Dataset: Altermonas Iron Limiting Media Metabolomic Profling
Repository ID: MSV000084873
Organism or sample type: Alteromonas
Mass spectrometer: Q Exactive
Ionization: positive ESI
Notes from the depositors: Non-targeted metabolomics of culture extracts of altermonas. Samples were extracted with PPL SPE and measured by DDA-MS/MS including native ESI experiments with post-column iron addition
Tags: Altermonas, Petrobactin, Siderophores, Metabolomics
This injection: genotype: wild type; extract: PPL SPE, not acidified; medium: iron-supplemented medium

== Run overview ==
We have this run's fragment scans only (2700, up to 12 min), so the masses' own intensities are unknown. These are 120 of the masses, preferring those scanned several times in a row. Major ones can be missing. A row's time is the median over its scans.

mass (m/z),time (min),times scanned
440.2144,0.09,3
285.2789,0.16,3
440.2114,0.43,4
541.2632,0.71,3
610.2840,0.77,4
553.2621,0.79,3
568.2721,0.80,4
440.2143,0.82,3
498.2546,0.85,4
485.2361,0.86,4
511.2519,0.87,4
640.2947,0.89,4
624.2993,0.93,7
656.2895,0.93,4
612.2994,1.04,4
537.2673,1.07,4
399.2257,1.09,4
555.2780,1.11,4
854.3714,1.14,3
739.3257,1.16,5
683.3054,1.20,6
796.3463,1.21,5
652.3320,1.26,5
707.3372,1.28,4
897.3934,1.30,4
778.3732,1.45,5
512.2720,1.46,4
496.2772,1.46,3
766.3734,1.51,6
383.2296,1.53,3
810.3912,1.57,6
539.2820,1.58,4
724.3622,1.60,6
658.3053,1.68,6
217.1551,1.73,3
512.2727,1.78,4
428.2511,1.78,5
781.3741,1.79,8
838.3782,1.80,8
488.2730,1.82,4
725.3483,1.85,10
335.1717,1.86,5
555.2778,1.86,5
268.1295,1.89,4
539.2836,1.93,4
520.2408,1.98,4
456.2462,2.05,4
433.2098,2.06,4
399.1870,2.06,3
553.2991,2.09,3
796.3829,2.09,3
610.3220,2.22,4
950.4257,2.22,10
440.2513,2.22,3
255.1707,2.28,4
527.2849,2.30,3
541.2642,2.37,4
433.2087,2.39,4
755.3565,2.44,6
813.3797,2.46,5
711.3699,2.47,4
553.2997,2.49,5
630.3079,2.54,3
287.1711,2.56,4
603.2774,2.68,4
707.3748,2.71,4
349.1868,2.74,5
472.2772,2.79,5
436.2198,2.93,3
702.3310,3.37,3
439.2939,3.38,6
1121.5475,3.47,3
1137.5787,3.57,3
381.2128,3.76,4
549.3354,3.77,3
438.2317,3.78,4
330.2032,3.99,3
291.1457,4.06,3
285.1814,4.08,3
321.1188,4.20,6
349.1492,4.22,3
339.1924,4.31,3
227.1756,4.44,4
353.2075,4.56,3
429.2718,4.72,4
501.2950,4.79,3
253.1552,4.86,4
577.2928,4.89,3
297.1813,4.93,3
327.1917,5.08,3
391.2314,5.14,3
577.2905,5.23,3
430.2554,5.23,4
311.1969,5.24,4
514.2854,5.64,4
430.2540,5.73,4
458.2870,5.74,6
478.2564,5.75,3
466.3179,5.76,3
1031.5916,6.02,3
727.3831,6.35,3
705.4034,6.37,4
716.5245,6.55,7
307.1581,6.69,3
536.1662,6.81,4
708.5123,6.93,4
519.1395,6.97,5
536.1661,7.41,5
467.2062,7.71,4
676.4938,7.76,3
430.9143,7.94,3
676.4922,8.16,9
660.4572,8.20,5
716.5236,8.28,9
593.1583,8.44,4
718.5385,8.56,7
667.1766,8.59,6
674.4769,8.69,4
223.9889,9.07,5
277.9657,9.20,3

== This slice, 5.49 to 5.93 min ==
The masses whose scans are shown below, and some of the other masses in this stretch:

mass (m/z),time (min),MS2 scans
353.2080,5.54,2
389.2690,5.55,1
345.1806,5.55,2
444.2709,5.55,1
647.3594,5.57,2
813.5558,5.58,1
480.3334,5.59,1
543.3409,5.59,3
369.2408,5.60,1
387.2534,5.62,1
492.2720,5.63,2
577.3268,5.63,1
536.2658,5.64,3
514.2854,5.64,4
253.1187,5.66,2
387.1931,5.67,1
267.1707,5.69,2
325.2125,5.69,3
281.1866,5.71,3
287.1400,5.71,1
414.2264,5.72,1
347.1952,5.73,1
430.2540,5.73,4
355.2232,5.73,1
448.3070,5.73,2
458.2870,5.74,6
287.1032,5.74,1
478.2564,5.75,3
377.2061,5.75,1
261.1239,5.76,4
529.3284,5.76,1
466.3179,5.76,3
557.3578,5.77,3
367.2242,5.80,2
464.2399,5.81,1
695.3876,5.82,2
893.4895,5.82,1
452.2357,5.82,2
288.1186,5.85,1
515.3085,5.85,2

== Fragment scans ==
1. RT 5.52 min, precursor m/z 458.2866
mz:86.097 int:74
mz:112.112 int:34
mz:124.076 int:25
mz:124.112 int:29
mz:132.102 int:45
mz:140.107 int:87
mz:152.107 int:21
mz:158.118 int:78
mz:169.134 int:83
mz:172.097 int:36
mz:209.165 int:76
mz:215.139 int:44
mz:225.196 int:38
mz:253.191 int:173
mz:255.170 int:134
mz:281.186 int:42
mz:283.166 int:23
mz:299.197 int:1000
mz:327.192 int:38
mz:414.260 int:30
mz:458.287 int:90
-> Likely formula C22H39N3O7 ([M+H]+, ion C22H40N3O7+). Estimated probability 0.80. Class: Carboxylic acids and derivatives.
Annotated peaks: 458.287: C22H40N3O7+ precursor; 299.197: C15H27N2O4+; 281.186: C15H25N2O3+; 255.170: C13H23N2O3+; 253.191: C14H25N2O2+; 215.139: C10H19N2O3+; 209.165: C12H21N2O+; 169.134: C9H17N2O+; 158.118: C8H16NO2+; 140.107: C8H14NO+; 132.102: C6H14NO2+; 86.097: C5H12N+

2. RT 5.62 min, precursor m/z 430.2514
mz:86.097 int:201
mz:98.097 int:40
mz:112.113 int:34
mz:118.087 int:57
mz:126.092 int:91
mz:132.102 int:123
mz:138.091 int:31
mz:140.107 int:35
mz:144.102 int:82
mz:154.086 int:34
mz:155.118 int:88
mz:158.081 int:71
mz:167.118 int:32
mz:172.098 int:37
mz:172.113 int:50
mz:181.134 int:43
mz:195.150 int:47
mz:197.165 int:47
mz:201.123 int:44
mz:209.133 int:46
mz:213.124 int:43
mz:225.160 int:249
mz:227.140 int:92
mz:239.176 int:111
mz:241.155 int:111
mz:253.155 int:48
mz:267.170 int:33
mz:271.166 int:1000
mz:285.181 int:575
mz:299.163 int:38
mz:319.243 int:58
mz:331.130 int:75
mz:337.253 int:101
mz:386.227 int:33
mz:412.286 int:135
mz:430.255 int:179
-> Fragments with one fitting formula: 172.113 C12H14N+, 144.102 C7H14NO2+, 132.102 C6H14NO2+, 126.092 C7H12NO+, 118.087 C5H12NO2+, 86.097 C5H12N+.

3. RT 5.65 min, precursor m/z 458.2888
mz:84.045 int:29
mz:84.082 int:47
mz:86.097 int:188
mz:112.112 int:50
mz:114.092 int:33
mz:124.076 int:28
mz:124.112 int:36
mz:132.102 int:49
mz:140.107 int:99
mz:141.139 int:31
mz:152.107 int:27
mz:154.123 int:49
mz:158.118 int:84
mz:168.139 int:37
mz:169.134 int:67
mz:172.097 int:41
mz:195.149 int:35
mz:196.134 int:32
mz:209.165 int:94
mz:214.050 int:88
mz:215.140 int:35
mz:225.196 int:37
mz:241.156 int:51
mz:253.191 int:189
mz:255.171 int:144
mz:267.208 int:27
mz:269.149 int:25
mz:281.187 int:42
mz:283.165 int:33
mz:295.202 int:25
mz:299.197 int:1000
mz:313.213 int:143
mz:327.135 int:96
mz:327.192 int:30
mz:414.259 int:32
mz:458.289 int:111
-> Best ion formula, uncertain: C22H40N3O7+. A better scan would help confirm this. Estimated probability 0.59.
Annotated peaks: 458.289: C22H40N3O7+ precursor; 313.213: C16H29N2O4+; 299.197: C15H27N2O4+; 281.187: C15H25N2O3+; 255.171: C13H23N2O3+; 253.191: C14H25N2O2+; 241.156: C12H21N2O3+; 214.050: C12H8NO3+; 209.165: C12H21N2O+; 172.097: C8H14NO3+; 169.134: C9H17N2O+; 158.118: C8H16NO2+; 154.123: C9H16NO+; 140.107: C8H14NO+; 132.102: C6H14NO2+; 112.112: C7H14N+; 86.097: C5H12N+; 84.082: C5H10N+

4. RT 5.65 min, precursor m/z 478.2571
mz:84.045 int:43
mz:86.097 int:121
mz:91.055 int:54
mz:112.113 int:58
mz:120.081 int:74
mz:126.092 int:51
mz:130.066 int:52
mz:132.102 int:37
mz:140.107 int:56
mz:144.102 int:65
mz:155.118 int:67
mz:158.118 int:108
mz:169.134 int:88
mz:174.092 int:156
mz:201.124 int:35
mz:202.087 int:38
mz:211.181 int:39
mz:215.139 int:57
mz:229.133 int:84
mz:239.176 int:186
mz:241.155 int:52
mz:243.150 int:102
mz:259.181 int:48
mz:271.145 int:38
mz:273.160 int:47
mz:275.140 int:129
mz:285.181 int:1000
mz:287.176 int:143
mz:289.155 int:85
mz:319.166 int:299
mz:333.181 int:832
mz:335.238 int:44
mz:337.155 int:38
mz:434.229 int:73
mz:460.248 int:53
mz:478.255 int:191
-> Likely formula C24H35N3O7 ([M+H]+, ion C24H36N3O7+). Estimated probability 0.83. Class: Carboxylic acids and derivatives. A better scan would help confirm this.
Annotated peaks: 478.255: C24H36N3O7+ precursor; 434.229: C22H32N3O6+; 333.181: C18H25N2O4+; 319.166: C17H23N2O4+; 289.155: C16H21N2O3+; 287.176: C17H23N2O2+; 285.181: C14H25N2O4+; 275.140: C15H19N2O3+; 273.160: C16H21N2O2+; 259.181: C16H23N2O+; 243.150: C15H19N2O+; 241.155: C12H21N2O3+; 239.176: C13H23N2O2+; 229.133: C14H17N2O+; 215.139: C10H19N2O3+; 174.092: C11H12NO+; 169.134: C9H17N2O+; 158.118: C8H16NO2+; 155.118: C8H15N2O+; 144.102: C7H14NO2+; 140.107: C8H14NO+; 130.066: C9H8N+; 126.092: C7H12NO+; 120.081: C8H10N+; 112.113: C7H14N+; 91.055: C7H7+; 86.097: C5H12N+; 84.045: C4H6NO+

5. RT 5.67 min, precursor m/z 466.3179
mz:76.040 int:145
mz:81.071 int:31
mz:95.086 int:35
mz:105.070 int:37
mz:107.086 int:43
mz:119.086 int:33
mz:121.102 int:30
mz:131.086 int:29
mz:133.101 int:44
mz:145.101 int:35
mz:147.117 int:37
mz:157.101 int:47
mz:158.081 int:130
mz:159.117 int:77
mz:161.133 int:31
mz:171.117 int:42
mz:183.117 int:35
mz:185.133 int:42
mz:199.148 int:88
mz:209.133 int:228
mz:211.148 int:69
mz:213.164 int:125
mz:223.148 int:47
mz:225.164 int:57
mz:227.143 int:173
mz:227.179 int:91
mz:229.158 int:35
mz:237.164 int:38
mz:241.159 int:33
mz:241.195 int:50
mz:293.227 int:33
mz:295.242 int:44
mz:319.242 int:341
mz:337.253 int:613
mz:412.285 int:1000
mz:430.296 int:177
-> Neutral formula C26H43NO6 ([M+H]+); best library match glycocholic acid, SMILES CC(CCC(=O)NCC(=O)O)C1CCC2C3C(O)CC4CC(O)CCC4(C)C3CC(O)C12C.
Annotated peaks: 430.296: C26H40NO4+; 412.285: C26H38NO3+; 337.253: C24H33O+; 319.242: C24H31+; 241.195: C18H25+; 241.159: C17H21O+; 237.164: C18H21+; 227.179: C17H23+; 227.143: C16H19O+; 225.164: C17H21+; 223.148: C17H19+; 213.164: C16H21+; 211.148: C16H19+; 209.133: C16H17+; 199.148: C15H19+; 185.133: C14H17+; 183.117: C14H15+; 171.117: C13H15+; 161.133: C12H17+; 159.117: C12H15+; 158.081: C7H12NO3+; 157.101: C12H13+; 147.117: C11H15+; 145.101: C11H13+; 133.101: C10H13+; 131.086: C10H11+; 121.102: C9H13+; 119.086: C9H11+; 107.086: C8H11+; 105.070: C8H9+; 95.086: C7H11+; 81.071: C6H9+; 76.040: C2H6NO2+

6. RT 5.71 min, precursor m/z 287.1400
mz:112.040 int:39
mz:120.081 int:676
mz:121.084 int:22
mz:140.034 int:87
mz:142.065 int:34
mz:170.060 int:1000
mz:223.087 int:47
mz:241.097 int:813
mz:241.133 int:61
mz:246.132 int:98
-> Likely formula C16H18N2O3 ([M+H]+, ion C16H19N2O3+). Estimated probability 0.91.
Annotated peaks: 241.097: C14H13N2O2+; 223.087: C14H11N2O+; 170.060: C11H8NO+; 140.034: C6H6NO3+; 120.081: C8H10N+

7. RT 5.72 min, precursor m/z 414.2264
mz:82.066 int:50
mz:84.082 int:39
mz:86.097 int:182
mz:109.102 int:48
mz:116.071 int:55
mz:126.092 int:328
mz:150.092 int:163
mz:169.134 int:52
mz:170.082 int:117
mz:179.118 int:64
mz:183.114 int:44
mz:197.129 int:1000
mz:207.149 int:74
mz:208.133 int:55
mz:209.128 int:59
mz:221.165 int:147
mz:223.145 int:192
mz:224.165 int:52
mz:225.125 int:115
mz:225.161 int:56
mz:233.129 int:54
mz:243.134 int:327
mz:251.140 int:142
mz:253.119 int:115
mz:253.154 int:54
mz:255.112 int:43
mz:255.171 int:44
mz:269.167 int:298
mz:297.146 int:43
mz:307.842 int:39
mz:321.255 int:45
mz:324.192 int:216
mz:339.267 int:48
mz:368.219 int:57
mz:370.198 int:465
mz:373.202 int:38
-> Fragments with one fitting formula: 170.082 C8H12NO3+, 169.134 C9H17N2O+, 150.092 C9H12NO+, 126.092 C7H12NO+, 116.071 C5H10NO2+, 86.097 C5H12N+.

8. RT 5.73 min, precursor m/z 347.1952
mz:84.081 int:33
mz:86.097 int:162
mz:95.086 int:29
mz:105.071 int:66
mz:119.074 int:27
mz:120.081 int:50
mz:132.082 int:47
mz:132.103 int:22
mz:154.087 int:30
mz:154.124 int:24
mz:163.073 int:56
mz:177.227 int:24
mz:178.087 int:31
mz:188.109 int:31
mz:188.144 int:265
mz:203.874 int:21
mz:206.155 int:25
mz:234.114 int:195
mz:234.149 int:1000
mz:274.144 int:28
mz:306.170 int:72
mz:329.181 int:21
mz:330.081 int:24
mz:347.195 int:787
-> Composition C17H28N2NaO4+; not identified further. Estimated probability 0.95. Class: Carboxylic acids and derivatives. Another ion of the same compound would help confirm this.
Annotated peaks: 347.195: C17H28N2NaO4+ precursor; 306.170: C17H24NO4+; 234.149: C14H20NO2+; 234.114: C13H16NO3+; 188.144: C13H18N+; 163.073: C8H12NaO2+; 132.082: C9H10N+; 120.081: C8H10N+; 105.071: C8H9+; 86.097: C5H12N+

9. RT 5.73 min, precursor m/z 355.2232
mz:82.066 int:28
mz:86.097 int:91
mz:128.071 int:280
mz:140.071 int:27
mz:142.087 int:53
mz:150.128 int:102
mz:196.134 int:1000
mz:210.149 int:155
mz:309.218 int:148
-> Likely formula C18H30N2O5 ([M+H]+, ion C18H31N2O5+). Estimated probability 0.93. Class: Carboxylic acids and derivatives.
Annotated peaks: 309.218: C17H29N2O3+; 210.149: C12H20NO2+; 196.134: C11H18NO2+; 150.128: C10H16N+; 142.087: C7H12NO2+; 128.071: C6H10NO2+; 86.097: C5H12N+

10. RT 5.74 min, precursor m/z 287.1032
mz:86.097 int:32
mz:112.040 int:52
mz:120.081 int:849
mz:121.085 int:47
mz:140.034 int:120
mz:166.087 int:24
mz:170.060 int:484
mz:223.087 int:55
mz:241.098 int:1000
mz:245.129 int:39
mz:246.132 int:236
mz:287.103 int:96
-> Tentatively O=C(NC(Cc1ccccc1)C(=O)O)c1ncccc1O (C15H14N2O4, [M+H]+). Estimated probability 0.53. Class: Carboxylic acids and derivatives.
Structure candidates for C15H14N2O4 [M+H]+, most likely first: 53% O=C(NC(Cc1ccccc1)C(=O)O)c1ncccc1O; 3% O=C(NC(Cc1ccccc1)C(=O)O)c1ccc[nH]c1=O; 44% none of these
Annotated peaks: 287.103: C15H15N2O4+ precursor; 241.098: C14H13N2O2+; 223.087: C14H11N2O+; 170.060: C11H8NO+; 140.034: C6H6NO3+; 120.081: C8H10N+; 112.040: C5H6NO2+

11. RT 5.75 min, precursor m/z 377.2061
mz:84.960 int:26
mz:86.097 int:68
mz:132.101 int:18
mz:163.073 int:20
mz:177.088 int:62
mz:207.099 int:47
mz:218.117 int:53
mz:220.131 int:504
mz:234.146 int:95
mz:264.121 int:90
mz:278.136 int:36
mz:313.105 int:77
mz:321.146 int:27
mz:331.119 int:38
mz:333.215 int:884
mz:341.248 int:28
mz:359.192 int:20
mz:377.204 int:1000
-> Comes out with scan 9, and the two masses fit one molecule, C18H30N2O5, as [M+H]+ there and [M+Na]+ here. The ion is then C18H30N2NaO5+.
Annotated peaks: 377.204: C18H30N2NaO5+ precursor; 333.215: C17H30N2NaO3+; 278.136: C13H21NNaO4+; 264.121: C12H19NNaO4+; 234.146: C12H21NNaO2+; 220.131: C11H19NNaO2+; 218.117: C13H16NO2+; 177.088: C9H14NaO2+; 86.097: C5H12N+

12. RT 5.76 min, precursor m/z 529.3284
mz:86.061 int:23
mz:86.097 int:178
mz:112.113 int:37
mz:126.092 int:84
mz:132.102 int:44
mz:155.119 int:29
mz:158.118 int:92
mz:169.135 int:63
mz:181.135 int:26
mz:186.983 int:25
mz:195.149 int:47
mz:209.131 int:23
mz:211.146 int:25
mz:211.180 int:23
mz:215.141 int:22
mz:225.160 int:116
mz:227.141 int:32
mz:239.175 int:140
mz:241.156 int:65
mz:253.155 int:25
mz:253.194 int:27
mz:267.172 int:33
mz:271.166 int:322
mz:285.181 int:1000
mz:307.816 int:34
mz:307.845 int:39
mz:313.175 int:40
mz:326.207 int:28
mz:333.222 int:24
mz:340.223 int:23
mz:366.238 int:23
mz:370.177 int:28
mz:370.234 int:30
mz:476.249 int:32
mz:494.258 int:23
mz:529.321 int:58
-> Ranked ion formulas (unconfirmed): C30H45N2O6+, score 0.45. Fragments with one fitting formula: 169.135 C9H17N2O+, 126.092 C7H12NO+, 86.097 C5H12N+.

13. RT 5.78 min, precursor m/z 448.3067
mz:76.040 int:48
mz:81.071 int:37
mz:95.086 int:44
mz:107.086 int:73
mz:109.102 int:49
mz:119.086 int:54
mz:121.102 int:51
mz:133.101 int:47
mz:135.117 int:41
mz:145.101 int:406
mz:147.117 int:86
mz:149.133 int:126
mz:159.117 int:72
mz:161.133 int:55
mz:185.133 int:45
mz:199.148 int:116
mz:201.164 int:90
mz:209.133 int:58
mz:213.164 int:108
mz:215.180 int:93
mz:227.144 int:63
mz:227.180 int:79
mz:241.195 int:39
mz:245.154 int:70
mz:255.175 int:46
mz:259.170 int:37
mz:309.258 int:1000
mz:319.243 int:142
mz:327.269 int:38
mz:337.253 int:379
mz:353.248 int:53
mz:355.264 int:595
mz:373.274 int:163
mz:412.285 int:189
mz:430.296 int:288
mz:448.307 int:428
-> Appears at about the same time as scan 5, and together they fit one molecule, C26H43NO6, as [M+H]+ there and [M+H-H2O]+ here. The ion is then C26H42NO5+.
Annotated peaks: 448.307: C26H42NO5+ precursor; 430.296: C26H40NO4+; 412.285: C26H38NO3+; 373.274: C24H37O3+; 355.264: C24H35O2+; 353.248: C24H33O2+; 337.253: C24H33O+; 319.243: C24H31+; 309.258: C23H33+; 255.175: C18H23O+; 245.154: C16H21O2+; 227.180: C17H23+; 227.144: C16H19O+; 215.180: C16H23+; 213.164: C16H21+; 209.133: C16H17+; 201.164: C15H21+; 199.148: C15H19+; 185.133: C14H17+; 161.133: C12H17+; 159.117: C12H15+; 149.133: C11H17+; 147.117: C11H15+; 145.101: C11H13+; 135.117: C10H15+; 133.101: C10H13+; 121.102: C9H13+; 119.086: C9H11+; 109.102: C8H13+; 107.086: C8H11+; 95.086: C7H11+; 76.040: C2H6NO2+

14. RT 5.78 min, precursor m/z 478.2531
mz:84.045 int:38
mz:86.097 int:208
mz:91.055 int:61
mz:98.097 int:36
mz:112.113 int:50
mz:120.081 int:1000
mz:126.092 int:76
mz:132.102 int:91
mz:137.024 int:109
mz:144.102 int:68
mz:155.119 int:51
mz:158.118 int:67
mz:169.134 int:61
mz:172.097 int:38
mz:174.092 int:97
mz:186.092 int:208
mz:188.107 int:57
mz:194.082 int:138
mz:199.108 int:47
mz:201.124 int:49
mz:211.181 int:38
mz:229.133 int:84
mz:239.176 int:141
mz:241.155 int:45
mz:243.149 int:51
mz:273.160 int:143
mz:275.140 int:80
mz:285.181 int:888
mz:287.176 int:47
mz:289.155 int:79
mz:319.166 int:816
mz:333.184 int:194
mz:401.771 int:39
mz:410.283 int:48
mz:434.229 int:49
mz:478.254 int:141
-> Likely formula C24H35N3O7 ([M+H]+, ion C24H36N3O7+). Estimated probability 0.90. Class: Carboxylic acids and derivatives.
Annotated peaks: 478.254: C24H36N3O7+ precursor; 434.229: C22H32N3O6+; 319.166: C17H23N2O4+; 289.155: C16H21N2O3+; 287.176: C17H23N2O2+; 285.181: C14H25N2O4+; 275.140: C15H19N2O3+; 273.160: C16H21N2O2+; 243.149: C15H19N2O+; 241.155: C12H21N2O3+; 239.176: C13H23N2O2+; 229.133: C14H17N2O+; 201.124: C9H17N2O3+; 199.108: C9H15N2O3+; 194.082: C10H12NO3+; 188.107: C12H14NO+; 186.092: C12H12NO+; 174.092: C11H12NO+; 169.134: C9H17N2O+; 158.118: C8H16NO2+; 155.119: C8H15N2O+; 144.102: C7H14NO2+; 137.024: C7H5O3+; 132.102: C6H14NO2+; 126.092: C7H12NO+; 120.081: C8H10N+; 112.113: C7H14N+; 91.055: C7H7+; 86.097: C5H12N+

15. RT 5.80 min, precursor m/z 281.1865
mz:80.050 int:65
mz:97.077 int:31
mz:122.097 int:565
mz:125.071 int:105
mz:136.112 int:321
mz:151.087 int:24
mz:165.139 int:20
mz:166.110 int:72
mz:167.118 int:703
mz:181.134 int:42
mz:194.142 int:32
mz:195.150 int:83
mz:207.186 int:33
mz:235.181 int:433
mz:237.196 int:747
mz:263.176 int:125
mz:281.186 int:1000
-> Composition C15H25N2O3+; not identified further. Estimated probability 0.99.
Annotated peaks: 281.186: C15H25N2O3+ precursor; 263.176: C15H23N2O2+; 237.196: C14H25N2O+; 235.181: C14H23N2O+; 207.186: C13H23N2+; 195.150: C11H19N2O+; 181.134: C10H17N2O+; 167.118: C9H15N2O+; 136.112: C9H14N+; 125.071: C6H9N2O+; 122.097: C8H12N+; 97.077: C5H9N2+; 80.050: C5H6N+

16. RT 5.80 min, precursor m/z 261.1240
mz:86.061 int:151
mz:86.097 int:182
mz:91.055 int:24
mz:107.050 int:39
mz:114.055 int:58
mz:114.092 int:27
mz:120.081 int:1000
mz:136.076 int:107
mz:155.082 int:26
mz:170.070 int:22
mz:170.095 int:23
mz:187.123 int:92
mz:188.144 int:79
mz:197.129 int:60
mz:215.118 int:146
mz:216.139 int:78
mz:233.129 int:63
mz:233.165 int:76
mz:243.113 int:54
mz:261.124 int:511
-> Likely formula C14H16N2O3 ([M+H]+, ion C14H17N2O3+). Estimated probability 0.96. Class: Carboxylic acids and derivatives.
Structure candidates for C14H16N2O3 [M+H]+, most likely first: 26% cyclo(Phe-4-Hyp), O=C1C(Cc2ccccc2)N=C(O)C2CC(O)CN12; 10% cyclo(-L-Phe-D-6-Hyp), O=C1C(Cc2ccccc2)N=C(O)C2(O)CCCN12; 4% 3S-hydroxylcyclo(S-Pro-S-Phe), O=C1NC(Cc2ccccc2)C(=O)N2C(O)CCC12; 60% none of these
Annotated peaks: 261.124: C14H17N2O3+ precursor; 243.113: C14H15N2O2+; 233.129: C13H17N2O2+; 215.118: C13H15N2O+; 187.123: C12H15N2+; 136.076: C8H10NO+; 120.081: C8H10N+; 114.055: C5H8NO2+; 86.097: C5H12N+; 86.061: C4H8NO+

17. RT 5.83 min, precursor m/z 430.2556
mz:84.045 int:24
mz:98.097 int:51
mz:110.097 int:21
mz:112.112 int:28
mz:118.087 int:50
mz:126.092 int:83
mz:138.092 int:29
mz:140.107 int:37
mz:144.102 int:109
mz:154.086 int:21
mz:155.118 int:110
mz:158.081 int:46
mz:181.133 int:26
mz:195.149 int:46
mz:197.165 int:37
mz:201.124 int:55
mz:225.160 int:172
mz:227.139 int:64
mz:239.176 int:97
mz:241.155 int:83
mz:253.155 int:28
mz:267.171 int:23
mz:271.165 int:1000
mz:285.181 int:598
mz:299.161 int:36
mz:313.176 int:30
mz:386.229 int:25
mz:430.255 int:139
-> Likely formula C20H35N3O7 ([M+H]+, ion C20H36N3O7+). Estimated probability 0.98. Class: Carboxylic acids and derivatives.
Annotated peaks: 430.255: C20H36N3O7+ precursor; 285.181: C14H25N2O4+; 271.165: C13H23N2O4+; 241.155: C12H21N2O3+; 239.176: C13H23N2O2+; 227.139: C11H19N2O3+; 225.160: C12H21N2O2+; 201.124: C9H17N2O3+; 195.149: C11H19N2O+; 158.081: C7H12NO3+; 155.118: C8H15N2O+; 144.102: C7H14NO2+; 126.092: C7H12NO+; 118.087: C5H12NO2+; 98.097: C6H12N+

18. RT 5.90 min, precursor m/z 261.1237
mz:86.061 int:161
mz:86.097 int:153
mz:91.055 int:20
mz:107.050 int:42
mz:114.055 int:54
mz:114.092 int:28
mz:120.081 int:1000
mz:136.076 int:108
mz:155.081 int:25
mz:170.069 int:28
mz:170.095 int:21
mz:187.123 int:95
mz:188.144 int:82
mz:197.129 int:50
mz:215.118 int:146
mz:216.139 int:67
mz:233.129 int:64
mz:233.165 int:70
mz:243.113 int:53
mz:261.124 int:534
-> Likely formula C14H16N2O3 ([M+H]+, ion C14H17N2O3+). Estimated probability 0.96. Class: Carboxylic acids and derivatives.
Structure candidates for C14H16N2O3 [M+H]+, most likely first: 26% cyclo(Phe-4-Hyp), O=C1C(Cc2ccccc2)N=C(O)C2CC(O)CN12; 10% cyclo(-L-Phe-D-6-Hyp), O=C1C(Cc2ccccc2)N=C(O)C2(O)CCCN12; 4% 3S-hydroxylcyclo(S-Pro-S-Phe), O=C1NC(Cc2ccccc2)C(=O)N2C(O)CCC12; 60% none of these
Annotated peaks: 261.124: C14H17N2O3+ precursor; 243.113: C14H15N2O2+; 233.129: C13H17N2O2+; 215.118: C13H15N2O+; 187.123: C12H15N2+; 136.076: C8H10NO+; 120.081: C8H10N+; 114.055: C5H8NO2+; 107.050: C7H7O+; 86.097: C5H12N+; 86.061: C4H8NO+

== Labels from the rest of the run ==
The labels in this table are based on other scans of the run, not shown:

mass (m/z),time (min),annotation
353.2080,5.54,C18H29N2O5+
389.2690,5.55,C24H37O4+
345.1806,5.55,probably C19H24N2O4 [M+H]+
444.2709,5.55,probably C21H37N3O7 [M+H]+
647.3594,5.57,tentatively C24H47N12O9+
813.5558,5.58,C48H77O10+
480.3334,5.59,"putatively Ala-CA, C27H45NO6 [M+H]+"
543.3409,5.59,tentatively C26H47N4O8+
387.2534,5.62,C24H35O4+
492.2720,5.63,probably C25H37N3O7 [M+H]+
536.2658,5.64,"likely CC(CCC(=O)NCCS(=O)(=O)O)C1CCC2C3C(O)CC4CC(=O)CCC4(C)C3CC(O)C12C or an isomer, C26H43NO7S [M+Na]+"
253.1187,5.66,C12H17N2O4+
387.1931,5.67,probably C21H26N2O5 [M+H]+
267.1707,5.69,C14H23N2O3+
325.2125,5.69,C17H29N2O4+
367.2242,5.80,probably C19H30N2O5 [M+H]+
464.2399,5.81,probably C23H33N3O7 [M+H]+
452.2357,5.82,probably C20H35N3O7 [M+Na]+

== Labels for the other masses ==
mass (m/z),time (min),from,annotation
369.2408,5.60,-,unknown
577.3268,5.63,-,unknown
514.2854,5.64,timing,probably [M+H]+ of the molecule that gives 536.2658 (C26H43NO7S)
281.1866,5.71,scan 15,C15H25N2O3+
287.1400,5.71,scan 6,probably C16H18N2O3 [M+H]+
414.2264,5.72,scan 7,unknown
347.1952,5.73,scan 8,probably C17H28N2NaO4+
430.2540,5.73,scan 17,probably C20H35N3O7 [M+H]+
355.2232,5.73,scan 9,probably C18H30N2O5 [M+H]+
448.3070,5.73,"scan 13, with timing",probably [M+H-H2O]+ of the molecule that gives 466.3179 (putatively glycocholic acid)
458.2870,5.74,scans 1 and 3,probably C22H39N3O7 [M+H]+
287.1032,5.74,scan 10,"tentatively O=C(NC(Cc1ccccc1)C(=O)O)c1ncccc1O, C15H14N2O4 [M+H]+"
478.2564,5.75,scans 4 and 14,probably C24H35N3O7 [M+H]+
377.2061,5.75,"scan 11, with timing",probably [M+Na]+ of the molecule that gives 355.2232 (C18H30N2O5)
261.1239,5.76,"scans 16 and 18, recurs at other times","probably C14H16N2O3 [M+H]+ (perhaps background, or a peak's tail)"
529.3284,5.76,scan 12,unknown
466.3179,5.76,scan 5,"putatively glycocholic acid, C26H43NO6 [M+H]+"
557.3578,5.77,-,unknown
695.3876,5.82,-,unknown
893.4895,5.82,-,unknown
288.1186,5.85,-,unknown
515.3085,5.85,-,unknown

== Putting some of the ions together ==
- At 5.64 min, 2 masses probably come from one molecule, likely CC(CCC(=O)NCCS(=O)(=O)O)C1CCC2C3C(O)CC4CC(=O)CCC4(C)C3CC(O)C12C or an isomer (C26H43NO7S): 536.2658 [M+Na]+ and 514.2854 [M+H]+.
- At 5.73 min, 2 masses probably come from one molecule, C18H30N2O5: 355.2232 [M+H]+ and 377.2061 [M+Na]+.
- At 5.76 min, 2 masses probably come from one molecule, putatively glycocholic acid (C26H43NO6): 466.3179 [M+H]+ and 448.3070 [M+H-H2O]+.